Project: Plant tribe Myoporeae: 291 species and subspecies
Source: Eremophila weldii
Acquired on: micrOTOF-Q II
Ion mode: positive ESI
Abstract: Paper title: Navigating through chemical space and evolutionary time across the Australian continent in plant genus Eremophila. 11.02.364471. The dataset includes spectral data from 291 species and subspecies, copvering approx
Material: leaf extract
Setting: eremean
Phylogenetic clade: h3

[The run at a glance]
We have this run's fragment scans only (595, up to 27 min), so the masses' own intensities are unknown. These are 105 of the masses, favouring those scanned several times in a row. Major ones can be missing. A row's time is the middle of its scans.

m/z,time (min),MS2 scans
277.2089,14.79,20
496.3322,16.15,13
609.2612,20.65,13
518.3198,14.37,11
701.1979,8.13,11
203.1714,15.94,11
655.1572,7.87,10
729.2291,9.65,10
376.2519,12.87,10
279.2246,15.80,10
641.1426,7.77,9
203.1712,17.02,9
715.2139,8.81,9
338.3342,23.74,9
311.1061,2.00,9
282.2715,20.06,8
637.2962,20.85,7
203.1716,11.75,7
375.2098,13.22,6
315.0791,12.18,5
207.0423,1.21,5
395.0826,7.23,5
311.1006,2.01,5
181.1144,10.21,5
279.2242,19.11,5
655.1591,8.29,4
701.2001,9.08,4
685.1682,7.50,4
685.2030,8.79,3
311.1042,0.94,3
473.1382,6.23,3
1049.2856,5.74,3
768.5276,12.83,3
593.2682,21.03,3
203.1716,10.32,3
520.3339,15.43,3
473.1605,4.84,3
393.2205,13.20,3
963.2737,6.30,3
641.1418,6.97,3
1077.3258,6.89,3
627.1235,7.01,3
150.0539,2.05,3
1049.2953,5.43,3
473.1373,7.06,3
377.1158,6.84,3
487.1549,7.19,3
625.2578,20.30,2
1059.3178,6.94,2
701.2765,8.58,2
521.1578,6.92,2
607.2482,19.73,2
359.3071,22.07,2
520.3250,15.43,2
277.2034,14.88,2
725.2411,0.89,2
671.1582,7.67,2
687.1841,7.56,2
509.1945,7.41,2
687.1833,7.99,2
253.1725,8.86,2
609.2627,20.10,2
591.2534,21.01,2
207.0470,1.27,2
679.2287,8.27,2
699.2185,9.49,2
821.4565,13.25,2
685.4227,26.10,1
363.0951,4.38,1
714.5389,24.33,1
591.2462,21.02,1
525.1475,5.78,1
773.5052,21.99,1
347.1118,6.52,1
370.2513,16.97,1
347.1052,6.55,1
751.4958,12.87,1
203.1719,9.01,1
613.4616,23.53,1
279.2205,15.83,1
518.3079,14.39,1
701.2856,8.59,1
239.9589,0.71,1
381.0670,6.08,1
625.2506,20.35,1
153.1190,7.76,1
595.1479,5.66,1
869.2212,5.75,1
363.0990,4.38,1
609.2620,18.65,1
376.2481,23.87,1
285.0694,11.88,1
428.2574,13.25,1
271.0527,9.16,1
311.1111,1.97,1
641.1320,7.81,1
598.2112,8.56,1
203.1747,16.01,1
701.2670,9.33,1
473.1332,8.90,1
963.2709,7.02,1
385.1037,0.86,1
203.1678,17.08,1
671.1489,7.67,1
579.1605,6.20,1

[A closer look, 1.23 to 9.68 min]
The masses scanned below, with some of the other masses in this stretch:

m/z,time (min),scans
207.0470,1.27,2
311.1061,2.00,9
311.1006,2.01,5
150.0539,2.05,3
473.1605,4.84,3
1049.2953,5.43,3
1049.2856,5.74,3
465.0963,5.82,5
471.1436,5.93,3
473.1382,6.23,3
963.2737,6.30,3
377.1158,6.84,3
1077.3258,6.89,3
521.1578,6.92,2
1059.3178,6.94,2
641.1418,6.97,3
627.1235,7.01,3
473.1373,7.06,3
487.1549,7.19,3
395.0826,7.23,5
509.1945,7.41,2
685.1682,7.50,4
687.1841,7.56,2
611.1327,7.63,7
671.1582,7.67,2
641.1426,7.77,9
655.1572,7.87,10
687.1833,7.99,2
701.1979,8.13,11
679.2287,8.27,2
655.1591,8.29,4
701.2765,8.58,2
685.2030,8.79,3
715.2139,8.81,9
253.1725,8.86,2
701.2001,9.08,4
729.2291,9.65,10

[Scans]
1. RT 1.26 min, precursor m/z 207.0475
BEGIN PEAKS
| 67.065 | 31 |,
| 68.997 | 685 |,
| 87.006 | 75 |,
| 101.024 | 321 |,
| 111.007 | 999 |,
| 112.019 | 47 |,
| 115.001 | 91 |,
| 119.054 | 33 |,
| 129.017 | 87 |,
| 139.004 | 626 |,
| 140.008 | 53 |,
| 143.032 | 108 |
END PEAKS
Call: [M+H]+ of C7H10O7; best candidate, uncertain: 2-hydroxy-2-(2-methoxy-2-oxoethyl)butanedioic acid, COC(=O)CC(O)(CC(=O)O)C(=O)O. Class: Carboxylic acids and derivatives.
Ranked candidates for C7H10O7 [M+H]+:
2-hydroxy-2-(2-methoxy-2-oxoethyl)butanedioic acid, COC(=O)CC(O)(CC(=O)O)C(=O)O: 0.55
something else: 0.45
Fragment ions:
68.997 = C3HO2+ (loss of C4H10O5)
87.006 = C3H3O3+ (loss of C4H8O4)
101.024 = C4H5O3+ (loss of C3H6O4)
111.007 = C5H3O3+
115.001 = C4H3O4+ (loss of C3H8O3)
129.017 = C5H5O4+ (loss of C2H6O3)
143.032 = C6H7O4+ (loss of CH2O2 + H2O)

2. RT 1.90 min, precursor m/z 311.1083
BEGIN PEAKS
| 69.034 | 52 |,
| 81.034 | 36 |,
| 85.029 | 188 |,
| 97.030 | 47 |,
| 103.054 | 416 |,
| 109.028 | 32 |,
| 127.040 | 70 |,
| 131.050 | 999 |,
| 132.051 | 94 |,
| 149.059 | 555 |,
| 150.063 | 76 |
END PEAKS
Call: Ion C15H19O7+, likely [M+H]+ of C15H18O7; structure open. This scan alone may not settle the call.
Ranked candidates for C15H18O7 [M+H]+:
1-O-trans-cinnamoyl-beta-D-glucopyranose, O=C(C=Cc1ccccc1)OC1OC(CO)C(O)C(O)C1O: 0.22
t-Cinnamoyl glucose, O=C(C=Cc1ccccc1)OCC1OC(O)C(O)C(O)C1O: 0.04
something else: 0.74
Fragment ions:
69.034 = C4H5O+
85.029 = C4H5O2+
103.054 = C8H7+
127.040 = C6H7O3+ (loss of C9H12O4)
131.050 = C9H7O+ (loss of C6H12O6)
149.059 = C9H9O2+ (loss of C6H10O5)

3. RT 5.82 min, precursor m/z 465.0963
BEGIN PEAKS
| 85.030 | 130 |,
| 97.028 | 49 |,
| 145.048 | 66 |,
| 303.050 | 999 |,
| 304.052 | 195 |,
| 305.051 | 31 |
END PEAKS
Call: Best ion formula, uncertain: C21H21O12+. Class: Flavonoids. This scan alone may not settle the call.
Fragment ions:
85.030 = C4H5O2+
97.028 = C5H5O2+
145.048 = C6H9O4+
303.050 = C15H11O7+ (loss of C6H10O5)

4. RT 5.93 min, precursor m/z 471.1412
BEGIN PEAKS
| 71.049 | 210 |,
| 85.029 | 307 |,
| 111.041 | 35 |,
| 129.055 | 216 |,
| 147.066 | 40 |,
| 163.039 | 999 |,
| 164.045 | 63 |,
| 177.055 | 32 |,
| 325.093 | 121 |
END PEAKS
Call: Reads as metal adduct ion.

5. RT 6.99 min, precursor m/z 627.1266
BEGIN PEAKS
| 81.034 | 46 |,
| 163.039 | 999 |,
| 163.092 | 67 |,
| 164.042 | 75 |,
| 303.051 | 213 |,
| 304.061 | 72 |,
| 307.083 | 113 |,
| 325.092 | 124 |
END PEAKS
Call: Tentatively O=C(C=Cc1ccc(O)c(O)c1)OCC1OC(Oc2ccc(-c3oc4cc(O)cc(O)c4c(=O)c3O)cc2O)C(O)C(O)C1O or a related isomer (C30H26O15, [M+H]+). Class: Flavonoids.
Fragment ions:
81.034 = C5H5O+
163.039 = C9H7O3+
303.051 = C15H11O7+
307.083 = C15H15O7+
325.092 = C15H17O8+

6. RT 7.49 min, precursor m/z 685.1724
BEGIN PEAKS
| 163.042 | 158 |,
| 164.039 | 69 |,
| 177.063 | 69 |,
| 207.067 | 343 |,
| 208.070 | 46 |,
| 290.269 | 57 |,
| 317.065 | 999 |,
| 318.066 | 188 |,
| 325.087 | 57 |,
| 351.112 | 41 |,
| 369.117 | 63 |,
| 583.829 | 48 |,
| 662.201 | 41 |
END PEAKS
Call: Ion C33H33O16+, likely [M+H]+ of C33H32O16; structure open. Class: Flavonoids.
Fragment ions:
207.067 = C11H11O4+
317.065 = C16H13O7+
325.087 = C22H13O3+
369.117 = C17H21O9+

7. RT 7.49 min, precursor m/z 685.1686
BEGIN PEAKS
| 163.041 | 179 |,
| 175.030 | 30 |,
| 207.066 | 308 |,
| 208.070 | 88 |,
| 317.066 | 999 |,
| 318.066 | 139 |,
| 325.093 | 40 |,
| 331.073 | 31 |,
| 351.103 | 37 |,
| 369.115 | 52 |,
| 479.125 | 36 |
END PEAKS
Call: Ion C33H33O16+, likely [M+H]+ of C33H32O16; structure open. Class: Flavonoids.
Fragment ions:
207.066 = C11H11O4+
317.066 = C16H13O7+

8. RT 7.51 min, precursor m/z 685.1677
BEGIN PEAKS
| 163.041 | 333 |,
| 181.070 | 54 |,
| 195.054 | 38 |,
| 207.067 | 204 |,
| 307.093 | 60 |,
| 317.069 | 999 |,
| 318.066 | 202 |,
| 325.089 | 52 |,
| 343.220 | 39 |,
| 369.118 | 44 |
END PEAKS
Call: Ion C33H33O16+, likely [M+H]+ of C33H32O16; structure open. Class: Flavonoids. This scan alone may not settle the call.
Fragment ions:
181.070 = C6H13O6+
207.067 = C11H11O4+
307.093 = C19H15O4+
369.118 = C17H21O9+

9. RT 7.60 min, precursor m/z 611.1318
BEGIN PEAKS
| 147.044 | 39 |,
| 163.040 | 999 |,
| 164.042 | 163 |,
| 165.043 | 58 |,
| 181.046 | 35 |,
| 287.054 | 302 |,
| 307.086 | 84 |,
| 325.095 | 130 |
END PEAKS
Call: Tentatively 6''-O-Caffeoylastragalin, O=C(C=Cc1ccc(O)c(O)c1)OCC1OC(Oc2c(-c3ccc(O)cc3)oc3cc(O)cc(O)c3c2=O)C(O)C(O)C1O or a related isomer (C30H26O14, [M+H]+). Class: Flavonoids.
Ranked candidates for C30H26O14 [M+H]+:
6''-O-Caffeoylastragalin, O=C(C=Cc1ccc(O)c(O)c1)OCC1OC(Oc2c(-c3ccc(O)cc3)oc3cc(O)cc(O)c3c2=O)C(O)C(O)C1O: 0.34
O=C(C=Cc1ccc(O)c(O)c1)OCC1OC(Oc2cc3c(O)cc(=O)cc-3oc2-c2ccc(O)c(O)c2)C(O)C(O)C1O: 0.05
something else: 0.61
Fragment ions:
163.040 = C9H7O3+
287.054 = C15H11O6+
325.095 = C15H17O8+

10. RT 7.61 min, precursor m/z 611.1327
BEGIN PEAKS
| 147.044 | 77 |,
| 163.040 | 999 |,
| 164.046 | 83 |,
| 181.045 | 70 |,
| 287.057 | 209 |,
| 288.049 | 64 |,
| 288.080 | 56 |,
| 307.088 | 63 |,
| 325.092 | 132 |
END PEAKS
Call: Tentatively 6''-O-Caffeoylastragalin, O=C(C=Cc1ccc(O)c(O)c1)OCC1OC(Oc2c(-c3ccc(O)cc3)oc3cc(O)cc(O)c3c2=O)C(O)C(O)C1O or a related isomer (C30H26O14, [M+H]+). Class: Flavonoids.
Ranked candidates for C30H26O14 [M+H]+:
6''-O-Caffeoylastragalin, O=C(C=Cc1ccc(O)c(O)c1)OCC1OC(Oc2c(-c3ccc(O)cc3)oc3cc(O)cc(O)c3c2=O)C(O)C(O)C1O: 0.34
O=C(C=Cc1ccc(O)c(O)c1)OCC1OC(Oc2cc3c(O)cc(=O)cc-3oc2-c2ccc(O)c(O)c2)C(O)C(O)C1O: 0.05
something else: 0.61
Fragment ions:
147.044 = C9H7O2+
163.040 = C9H7O3+
325.092 = C15H17O8+

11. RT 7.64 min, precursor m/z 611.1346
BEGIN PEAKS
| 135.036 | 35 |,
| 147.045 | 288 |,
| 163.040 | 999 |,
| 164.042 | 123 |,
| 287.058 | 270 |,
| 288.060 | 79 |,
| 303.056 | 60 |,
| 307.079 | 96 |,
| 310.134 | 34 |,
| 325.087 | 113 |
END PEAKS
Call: Tentatively 6''-O-Caffeoylastragalin, O=C(C=Cc1ccc(O)c(O)c1)OCC1OC(Oc2c(-c3ccc(O)cc3)oc3cc(O)cc(O)c3c2=O)C(O)C(O)C1O or a related isomer (C30H26O14, [M+H]+). Class: Flavonoids.
Ranked candidates for C30H26O14 [M+H]+:
6''-O-Caffeoylastragalin, O=C(C=Cc1ccc(O)c(O)c1)OCC1OC(Oc2c(-c3ccc(O)cc3)oc3cc(O)cc(O)c3c2=O)C(O)C(O)C1O: 0.34
O=C(C=Cc1ccc(O)c(O)c1)OCC1OC(Oc2cc3c(O)cc(=O)cc-3oc2-c2ccc(O)c(O)c2)C(O)C(O)C1O: 0.05
something else: 0.61
Fragment ions:
147.045 = C9H7O2+
163.040 = C9H7O3+
303.056 = C8H15O12+
307.079 = C15H15O7+
325.087 = C22H13O3+

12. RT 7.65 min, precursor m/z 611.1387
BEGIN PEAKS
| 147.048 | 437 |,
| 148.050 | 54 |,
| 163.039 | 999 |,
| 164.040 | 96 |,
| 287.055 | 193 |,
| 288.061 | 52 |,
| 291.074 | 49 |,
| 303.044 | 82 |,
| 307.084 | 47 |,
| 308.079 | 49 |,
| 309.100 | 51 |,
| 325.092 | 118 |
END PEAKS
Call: Tentatively 6''-O-Caffeoylastragalin, O=C(C=Cc1ccc(O)c(O)c1)OCC1OC(Oc2c(-c3ccc(O)cc3)oc3cc(O)cc(O)c3c2=O)C(O)C(O)C1O or a related isomer (C30H26O14, [M+H]+). Class: Flavonoids.
Ranked candidates for C30H26O14 [M+H]+:
6''-O-Caffeoylastragalin, O=C(C=Cc1ccc(O)c(O)c1)OCC1OC(Oc2c(-c3ccc(O)cc3)oc3cc(O)cc(O)c3c2=O)C(O)C(O)C1O: 0.34
O=C(C=Cc1ccc(O)c(O)c1)OCC1OC(Oc2cc3c(O)cc(=O)cc-3oc2-c2ccc(O)c(O)c2)C(O)C(O)C1O: 0.05
something else: 0.61
Fragment ions:
163.039 = C9H7O3+
287.055 = C15H11O6+
291.074 = C11H15O9+
309.100 = C15H17O7+
325.092 = C15H17O8+

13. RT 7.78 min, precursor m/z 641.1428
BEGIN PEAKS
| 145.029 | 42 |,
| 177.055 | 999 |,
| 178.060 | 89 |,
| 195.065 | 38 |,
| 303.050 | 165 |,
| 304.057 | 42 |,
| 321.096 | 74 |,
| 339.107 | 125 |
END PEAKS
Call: The ion is C31H29O15+. Class: Flavonoids. This scan alone may not settle the call.
Fragment ions:
145.029 = C9H5O2+
177.055 = C10H9O3+
303.050 = C15H11O7+
321.096 = C16H17O7+
339.107 = C16H19O8+

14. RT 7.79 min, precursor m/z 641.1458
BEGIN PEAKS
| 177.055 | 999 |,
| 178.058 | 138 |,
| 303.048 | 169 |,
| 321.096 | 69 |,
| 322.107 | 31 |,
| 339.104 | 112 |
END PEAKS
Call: The ion is C31H29O15+. Class: Flavonoids. This scan alone may not settle the call.
Fragment ions:
177.055 = C10H9O3+
303.048 = C15H11O7+
321.096 = C16H17O7+

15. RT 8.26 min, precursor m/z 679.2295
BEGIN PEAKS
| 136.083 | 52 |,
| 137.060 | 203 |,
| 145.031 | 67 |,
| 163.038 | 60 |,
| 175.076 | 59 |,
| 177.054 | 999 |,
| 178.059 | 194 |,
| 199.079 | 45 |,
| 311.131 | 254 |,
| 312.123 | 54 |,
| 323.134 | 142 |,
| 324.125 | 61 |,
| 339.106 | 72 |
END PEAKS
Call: Best ion formula, uncertain: C32H39O16+. Class: Cinnamic acids and derivatives.
Fragment ions:
137.060 = C8H9O2+
163.038 = C9H7O3+
175.076 = C11H11O2+
177.054 = C10H9O3+
199.079 = C6H15O7+
311.131 = C12H23O9+
323.134 = C13H23O9+
339.106 = C16H19O8+

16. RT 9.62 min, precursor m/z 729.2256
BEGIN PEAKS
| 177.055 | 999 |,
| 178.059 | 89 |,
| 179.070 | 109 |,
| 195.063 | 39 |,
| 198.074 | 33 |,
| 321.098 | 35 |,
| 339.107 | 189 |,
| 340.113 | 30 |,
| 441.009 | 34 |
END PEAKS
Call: Best ion formula, uncertain: C32H41O19+.
Fragment ions:
177.055 = C10H9O3+
179.070 = C10H11O3+
339.107 = C16H19O8+

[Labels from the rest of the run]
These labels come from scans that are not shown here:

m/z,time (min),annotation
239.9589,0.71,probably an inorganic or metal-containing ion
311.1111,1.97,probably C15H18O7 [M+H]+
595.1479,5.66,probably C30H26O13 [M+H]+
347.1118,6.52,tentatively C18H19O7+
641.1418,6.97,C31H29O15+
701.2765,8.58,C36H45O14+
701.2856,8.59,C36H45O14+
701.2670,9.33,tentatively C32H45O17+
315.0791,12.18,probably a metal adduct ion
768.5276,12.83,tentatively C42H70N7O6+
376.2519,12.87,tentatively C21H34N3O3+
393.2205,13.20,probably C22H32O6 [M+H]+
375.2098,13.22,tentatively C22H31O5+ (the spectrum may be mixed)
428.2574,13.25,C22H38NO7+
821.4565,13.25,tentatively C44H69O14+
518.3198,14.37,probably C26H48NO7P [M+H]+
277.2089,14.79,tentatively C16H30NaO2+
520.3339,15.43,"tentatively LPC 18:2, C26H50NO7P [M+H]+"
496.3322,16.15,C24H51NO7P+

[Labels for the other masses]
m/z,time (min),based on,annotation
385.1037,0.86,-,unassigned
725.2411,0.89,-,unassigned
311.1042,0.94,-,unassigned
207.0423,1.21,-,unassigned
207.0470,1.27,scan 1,"tentatively 2-hydroxy-2-(2-methoxy-2-oxoethyl)butanedioic acid, C7H10O7 [M+H]+"
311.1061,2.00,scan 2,probably C15H18O7 [M+H]+
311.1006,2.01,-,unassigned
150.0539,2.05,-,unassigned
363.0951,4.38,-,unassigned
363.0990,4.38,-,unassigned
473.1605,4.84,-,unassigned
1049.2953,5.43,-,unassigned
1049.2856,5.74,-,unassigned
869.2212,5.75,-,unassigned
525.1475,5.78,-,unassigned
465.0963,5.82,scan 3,tentatively C21H21O12+
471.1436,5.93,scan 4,probably a metal adduct ion
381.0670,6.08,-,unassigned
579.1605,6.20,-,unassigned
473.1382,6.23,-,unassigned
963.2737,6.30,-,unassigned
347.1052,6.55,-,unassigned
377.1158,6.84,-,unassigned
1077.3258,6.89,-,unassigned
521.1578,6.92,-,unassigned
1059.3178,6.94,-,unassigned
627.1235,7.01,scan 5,"tentatively O=C(C=Cc1ccc(O)c(O)c1)OCC1OC(Oc2ccc(-c3oc4cc(O)cc(O)c4c(=O)c3O)cc2O)C(O)C(O)C1O or an isomer, C30H26O15 [M+H]+"
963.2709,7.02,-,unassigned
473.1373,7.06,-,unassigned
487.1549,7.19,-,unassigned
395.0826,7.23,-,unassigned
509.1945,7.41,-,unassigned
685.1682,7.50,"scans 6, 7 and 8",probably C33H32O16 [M+H]+
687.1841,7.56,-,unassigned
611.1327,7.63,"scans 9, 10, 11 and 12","tentatively 6''-O-Caffeoylastragalin or an isomer, C30H26O14 [M+H]+"
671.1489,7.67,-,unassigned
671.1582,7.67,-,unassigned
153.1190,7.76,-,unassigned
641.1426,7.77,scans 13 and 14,probably C31H29O15+
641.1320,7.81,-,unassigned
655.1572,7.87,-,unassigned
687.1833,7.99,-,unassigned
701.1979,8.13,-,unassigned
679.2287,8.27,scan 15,tentatively C32H39O16+
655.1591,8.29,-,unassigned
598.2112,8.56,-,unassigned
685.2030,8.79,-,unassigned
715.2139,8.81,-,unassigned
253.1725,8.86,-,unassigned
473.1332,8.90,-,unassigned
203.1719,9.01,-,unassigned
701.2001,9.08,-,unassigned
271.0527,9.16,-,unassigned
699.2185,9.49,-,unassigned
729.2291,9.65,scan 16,tentatively C32H41O19+
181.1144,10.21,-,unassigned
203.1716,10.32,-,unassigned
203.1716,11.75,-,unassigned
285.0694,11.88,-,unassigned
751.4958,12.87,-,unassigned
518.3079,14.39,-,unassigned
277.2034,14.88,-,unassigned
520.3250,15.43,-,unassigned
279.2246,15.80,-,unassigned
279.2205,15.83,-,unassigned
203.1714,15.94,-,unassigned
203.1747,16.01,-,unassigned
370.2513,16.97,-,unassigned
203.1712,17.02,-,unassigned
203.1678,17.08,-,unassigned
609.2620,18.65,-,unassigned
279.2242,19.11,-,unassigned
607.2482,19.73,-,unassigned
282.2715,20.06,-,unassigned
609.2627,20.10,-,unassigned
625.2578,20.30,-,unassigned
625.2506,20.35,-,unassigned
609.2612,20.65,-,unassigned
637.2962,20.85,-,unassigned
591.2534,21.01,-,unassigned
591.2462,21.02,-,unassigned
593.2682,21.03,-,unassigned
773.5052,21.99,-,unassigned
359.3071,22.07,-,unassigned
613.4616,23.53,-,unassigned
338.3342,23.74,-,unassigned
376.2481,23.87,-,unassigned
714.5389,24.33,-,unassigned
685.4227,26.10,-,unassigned